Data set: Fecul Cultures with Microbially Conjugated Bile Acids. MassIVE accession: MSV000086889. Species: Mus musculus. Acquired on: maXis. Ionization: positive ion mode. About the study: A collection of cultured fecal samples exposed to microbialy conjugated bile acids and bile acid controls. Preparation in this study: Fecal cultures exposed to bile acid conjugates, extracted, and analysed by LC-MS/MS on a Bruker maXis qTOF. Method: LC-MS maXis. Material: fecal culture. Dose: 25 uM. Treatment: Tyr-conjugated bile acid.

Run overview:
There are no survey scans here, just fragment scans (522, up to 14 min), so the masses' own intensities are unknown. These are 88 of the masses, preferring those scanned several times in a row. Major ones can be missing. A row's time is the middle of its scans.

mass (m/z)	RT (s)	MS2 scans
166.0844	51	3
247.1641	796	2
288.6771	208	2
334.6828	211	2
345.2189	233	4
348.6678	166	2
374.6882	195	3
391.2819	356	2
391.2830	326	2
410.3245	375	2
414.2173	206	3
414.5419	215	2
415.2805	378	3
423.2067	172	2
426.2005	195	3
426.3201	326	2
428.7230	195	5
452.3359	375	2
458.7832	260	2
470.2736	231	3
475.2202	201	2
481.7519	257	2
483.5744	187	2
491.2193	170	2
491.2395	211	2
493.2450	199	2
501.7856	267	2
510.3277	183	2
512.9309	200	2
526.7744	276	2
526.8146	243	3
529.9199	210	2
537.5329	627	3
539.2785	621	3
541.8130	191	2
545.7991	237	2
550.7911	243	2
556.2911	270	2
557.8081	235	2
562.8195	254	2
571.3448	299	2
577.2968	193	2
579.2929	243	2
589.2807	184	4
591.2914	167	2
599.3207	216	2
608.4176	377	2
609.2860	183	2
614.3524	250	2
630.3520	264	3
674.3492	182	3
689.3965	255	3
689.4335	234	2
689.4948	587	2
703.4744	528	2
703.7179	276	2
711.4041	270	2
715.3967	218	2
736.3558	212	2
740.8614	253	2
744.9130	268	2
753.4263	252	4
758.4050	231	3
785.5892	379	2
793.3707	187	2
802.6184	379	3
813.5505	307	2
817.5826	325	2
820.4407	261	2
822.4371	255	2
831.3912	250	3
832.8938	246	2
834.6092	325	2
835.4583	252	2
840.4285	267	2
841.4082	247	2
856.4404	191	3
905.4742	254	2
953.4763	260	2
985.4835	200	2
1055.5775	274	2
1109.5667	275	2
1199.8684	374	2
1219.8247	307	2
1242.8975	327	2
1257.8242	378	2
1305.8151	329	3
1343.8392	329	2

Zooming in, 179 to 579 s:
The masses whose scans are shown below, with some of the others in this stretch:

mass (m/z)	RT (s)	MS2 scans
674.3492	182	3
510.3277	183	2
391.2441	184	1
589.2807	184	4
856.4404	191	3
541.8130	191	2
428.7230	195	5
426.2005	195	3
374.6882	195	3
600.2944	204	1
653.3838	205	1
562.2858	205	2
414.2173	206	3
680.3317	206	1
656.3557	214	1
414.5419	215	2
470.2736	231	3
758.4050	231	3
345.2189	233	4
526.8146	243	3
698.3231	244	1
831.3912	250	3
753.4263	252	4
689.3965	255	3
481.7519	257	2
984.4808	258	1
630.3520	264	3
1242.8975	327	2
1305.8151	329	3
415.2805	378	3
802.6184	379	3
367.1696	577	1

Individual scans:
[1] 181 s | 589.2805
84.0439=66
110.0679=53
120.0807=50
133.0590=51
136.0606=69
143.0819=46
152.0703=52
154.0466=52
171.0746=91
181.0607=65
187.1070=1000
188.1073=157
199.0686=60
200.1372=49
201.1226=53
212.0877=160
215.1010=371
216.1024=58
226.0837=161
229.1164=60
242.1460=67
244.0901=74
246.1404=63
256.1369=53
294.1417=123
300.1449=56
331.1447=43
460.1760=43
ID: Ion C24H41N6O11+, likely [M+H]+ of C24H40N6O11; structure open. This scan alone may not settle the call. (p = 0.91).
Fragment ions: 84.0439 = C4H6NO+; 120.0807 = C8H10N+; 133.0590 = C4H9N2O3+; 143.0819 = C6H11N2O2+; 152.0703 = C8H10NO2+; 171.0746 = C7H11N2O3+; 181.0607 = C8H9N2O3+; 187.1070 = C8H15N2O3+; 188.1073 = C12H14NO+; 199.0686 = C8H11N2O4+; 200.1372 = C9H18N3O2+; 201.1226 = C9H17N2O3+; 226.0837 = C14H12NO2+; 244.0901 = C9H14N3O5+; 246.1404 = C10H20N3O4+; 294.1417 = C14H20N3O4+
Structure candidates for C24H40N6O11 [M+H]+, most likely first: CC(C)CC(NC(=O)C(CC(N)=O)NC(=O)C(CCC(=O)O)NC(=O)C(NC(=O)C(N)CC(=O)O)C(C)C)C(=O)O (in silico): 0.07; CCC(C)C(NC(=O)C(CC(N)=O)NC(=O)C(CCC(=O)O)NC(=O)C(NC(=O)C(N)CC(=O)O)C(C)C)C(=O)O (in silico): 0.04; none of these: 0.89

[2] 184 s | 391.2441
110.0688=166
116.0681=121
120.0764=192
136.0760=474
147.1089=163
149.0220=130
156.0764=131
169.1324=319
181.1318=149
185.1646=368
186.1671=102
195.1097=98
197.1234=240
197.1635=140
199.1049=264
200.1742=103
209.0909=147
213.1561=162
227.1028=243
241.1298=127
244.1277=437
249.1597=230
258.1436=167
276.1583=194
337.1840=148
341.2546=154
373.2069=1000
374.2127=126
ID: Low-mass fragments fit 116.0681 C5H10NO2+.

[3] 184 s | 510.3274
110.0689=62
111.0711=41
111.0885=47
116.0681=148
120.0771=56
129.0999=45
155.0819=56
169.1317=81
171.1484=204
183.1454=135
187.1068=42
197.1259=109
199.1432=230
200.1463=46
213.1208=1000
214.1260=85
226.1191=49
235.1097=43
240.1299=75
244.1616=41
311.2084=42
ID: Likely CC(C)C(N)C(=O)NC(C(=O)NC(C(=O)N1CCCC1C(=O)N1CCCC1C(=O)O)C(C)C)C(C)C or a close isomer (C25H43N5O6, [M+H]+). (p = 0.73).
Fragment ions: 110.0689 = C5H8N3+; 155.0819 = C7H11N2O2+; 169.1317 = C9H17N2O+; 171.1484 = C9H19N2O+; 187.1068 = C8H15N2O3+; 197.1259 = C10H17N2O2+; 199.1432 = C10H19N2O2+; 213.1208 = C10H17N2O3+; 235.1097 = C17H15O+; 244.1616 = C11H22N3O3+; 311.2084 = C15H27N4O3+

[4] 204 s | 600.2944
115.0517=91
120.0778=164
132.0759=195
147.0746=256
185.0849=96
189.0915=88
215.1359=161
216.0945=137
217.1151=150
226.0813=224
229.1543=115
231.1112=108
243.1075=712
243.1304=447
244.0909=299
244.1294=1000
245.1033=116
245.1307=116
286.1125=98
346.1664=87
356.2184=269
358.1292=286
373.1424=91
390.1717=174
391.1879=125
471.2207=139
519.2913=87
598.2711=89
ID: Tentative composition C28H43N5NaO8+. Another ion of the same compound would help confirm this. (p = 0.66).
Fragment ions: 120.0778 = C6H11NNa+; 147.0746 = C5H11N2O3+; 189.0915 = C12H13O2+

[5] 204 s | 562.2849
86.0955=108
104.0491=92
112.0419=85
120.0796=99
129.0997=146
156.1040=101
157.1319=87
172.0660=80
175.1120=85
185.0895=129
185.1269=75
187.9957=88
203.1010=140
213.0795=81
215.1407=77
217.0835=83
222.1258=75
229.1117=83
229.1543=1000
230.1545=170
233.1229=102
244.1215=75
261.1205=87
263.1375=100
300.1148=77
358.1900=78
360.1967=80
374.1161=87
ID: Ion C24H44N5O8S+, likely [M+H]+ of C24H43N5O8S; structure open. This scan alone may not settle the call. (p = 0.85).
Fragment ions: 86.0955 = C5H12N+; 104.0491 = C7H6N+; 120.0796 = C8H10N+; 157.1319 = C8H17N2O+; 185.0895 = C8H13N2O3+; 185.1269 = C9H17N2O2+; 203.1010 = C8H15N2O4+; 215.1407 = C15H19O+; 217.0835 = C13H13O3+; 233.1229 = C8H17N4O4+; 261.1205 = C14H17N2O3+

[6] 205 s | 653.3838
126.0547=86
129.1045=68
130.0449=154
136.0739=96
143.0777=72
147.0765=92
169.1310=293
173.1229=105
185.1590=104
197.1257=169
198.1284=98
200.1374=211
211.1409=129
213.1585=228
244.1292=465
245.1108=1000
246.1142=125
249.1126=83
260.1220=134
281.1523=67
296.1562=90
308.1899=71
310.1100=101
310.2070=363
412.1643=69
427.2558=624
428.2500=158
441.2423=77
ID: Ion C31H53N6O9+, likely [M+H]+ of C31H52N6O9; structure open. (p = 0.72).
Fragment ions: 126.0547 = C6H8NO2+; 136.0739 = C8H10NO+; 147.0765 = C5H11N2O3+; 169.1310 = C9H17N2O+; 197.1257 = C10H17N2O2+; 200.1374 = C9H18N3O2+; 213.1585 = C11H21N2O2+; 260.1220 = C10H18N3O5+; 308.1899 = C11H26N5O5+; 412.1643 = C18H26N3O8+
Structure candidates for C31H52N6O9 [M+H]+, most likely first: CC(C)CC(NC(=O)C(N)C(C)C)C(=O)N1CCCC1C(=O)NC(C(=O)N1CCCC1C(=O)NC(CCC(=O)O)C(=O)O)C(C)C: 0.33; none of these: 0.67

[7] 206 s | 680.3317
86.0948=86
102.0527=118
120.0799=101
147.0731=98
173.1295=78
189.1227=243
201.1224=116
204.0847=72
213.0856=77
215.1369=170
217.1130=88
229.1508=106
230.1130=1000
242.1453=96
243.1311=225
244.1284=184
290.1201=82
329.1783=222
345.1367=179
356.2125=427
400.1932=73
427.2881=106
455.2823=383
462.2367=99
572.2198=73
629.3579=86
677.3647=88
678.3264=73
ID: Low-mass fragments fit 102.0527 C4H8NO2+, 86.0948 C5H12N+.

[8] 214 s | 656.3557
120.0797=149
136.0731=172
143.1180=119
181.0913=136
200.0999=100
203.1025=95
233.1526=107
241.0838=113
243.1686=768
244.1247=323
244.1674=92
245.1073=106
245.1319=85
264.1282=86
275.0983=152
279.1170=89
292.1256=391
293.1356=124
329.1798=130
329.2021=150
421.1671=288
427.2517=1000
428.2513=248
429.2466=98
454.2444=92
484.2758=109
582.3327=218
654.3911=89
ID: Unassigned.

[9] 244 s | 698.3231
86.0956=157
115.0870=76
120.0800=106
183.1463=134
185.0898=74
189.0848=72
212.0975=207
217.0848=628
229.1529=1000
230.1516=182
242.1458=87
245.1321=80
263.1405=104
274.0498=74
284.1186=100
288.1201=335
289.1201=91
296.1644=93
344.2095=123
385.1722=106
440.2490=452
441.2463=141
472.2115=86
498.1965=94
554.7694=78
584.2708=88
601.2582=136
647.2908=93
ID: Low-mass fragments fit 115.0870 C5H11N2O+, 86.0956 C5H12N+. Possible markers: 86.0956 (leucine or isoleucine immonium).

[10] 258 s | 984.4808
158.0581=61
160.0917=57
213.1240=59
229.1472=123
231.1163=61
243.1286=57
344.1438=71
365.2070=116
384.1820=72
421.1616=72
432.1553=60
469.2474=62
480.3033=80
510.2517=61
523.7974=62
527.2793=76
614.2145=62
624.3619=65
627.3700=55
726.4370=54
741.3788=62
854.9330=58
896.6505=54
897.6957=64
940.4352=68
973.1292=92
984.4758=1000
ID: Ion C48H67N9NaO12+, likely [M+Na]+ of C48H67N9O12; structure open. Another ion of the same compound would help confirm this. (p = 0.76)

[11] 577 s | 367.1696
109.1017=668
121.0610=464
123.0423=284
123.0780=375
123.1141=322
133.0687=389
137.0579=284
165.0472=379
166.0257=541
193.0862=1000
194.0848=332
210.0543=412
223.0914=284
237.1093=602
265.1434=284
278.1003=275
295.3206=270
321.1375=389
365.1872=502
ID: Tentative composition C17H28NaO7+. The call may need more than this one scan. (p = 0.63).
Fragment ions: 109.1017 = C8H13+; 121.0610 = C6H10NaO+; 193.0862 = C11H13O3+; 223.0914 = C10H16NaO4+; 265.1434 = C15H21O4+

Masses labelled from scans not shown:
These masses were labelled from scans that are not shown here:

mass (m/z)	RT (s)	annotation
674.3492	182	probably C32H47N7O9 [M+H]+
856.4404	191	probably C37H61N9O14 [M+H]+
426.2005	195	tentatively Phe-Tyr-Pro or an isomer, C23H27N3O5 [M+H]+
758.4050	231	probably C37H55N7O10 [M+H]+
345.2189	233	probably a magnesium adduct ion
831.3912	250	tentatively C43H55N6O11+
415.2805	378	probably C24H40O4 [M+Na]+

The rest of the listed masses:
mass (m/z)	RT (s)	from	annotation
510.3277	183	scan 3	likely CC(C)C(N)C(=O)NC(C(=O)NC(C(=O)N1CCCC1C(=O)N1CCCC1C(=O)O)C(C)C)C(C)C or an isomer, C25H43N5O6 [M+H]+
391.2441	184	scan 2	not assigned
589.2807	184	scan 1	probably C24H40N6O11 [M+H]+
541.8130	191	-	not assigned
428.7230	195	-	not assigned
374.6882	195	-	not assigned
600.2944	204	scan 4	tentatively C28H43N5NaO8+
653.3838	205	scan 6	probably C31H52N6O9 [M+H]+
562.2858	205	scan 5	probably C24H43N5O8S [M+H]+
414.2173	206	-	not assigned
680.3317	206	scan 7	not assigned
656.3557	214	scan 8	not assigned
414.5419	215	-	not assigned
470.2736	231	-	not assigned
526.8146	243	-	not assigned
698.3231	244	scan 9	not assigned
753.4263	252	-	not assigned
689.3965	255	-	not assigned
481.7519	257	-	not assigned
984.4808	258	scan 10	probably C48H67N9O12 [M+Na]+
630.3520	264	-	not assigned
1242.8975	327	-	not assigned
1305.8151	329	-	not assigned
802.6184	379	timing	probably [2M+NH4]+ of the molecule that gives 415.2805 (C24H40O4)
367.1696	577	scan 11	tentatively C17H28NaO7+

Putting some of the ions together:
- At 378 s, 2 masses probably come from one molecule, C24H40O4: 415.2805 [M+Na]+ and 802.6184 [2M+NH4]+.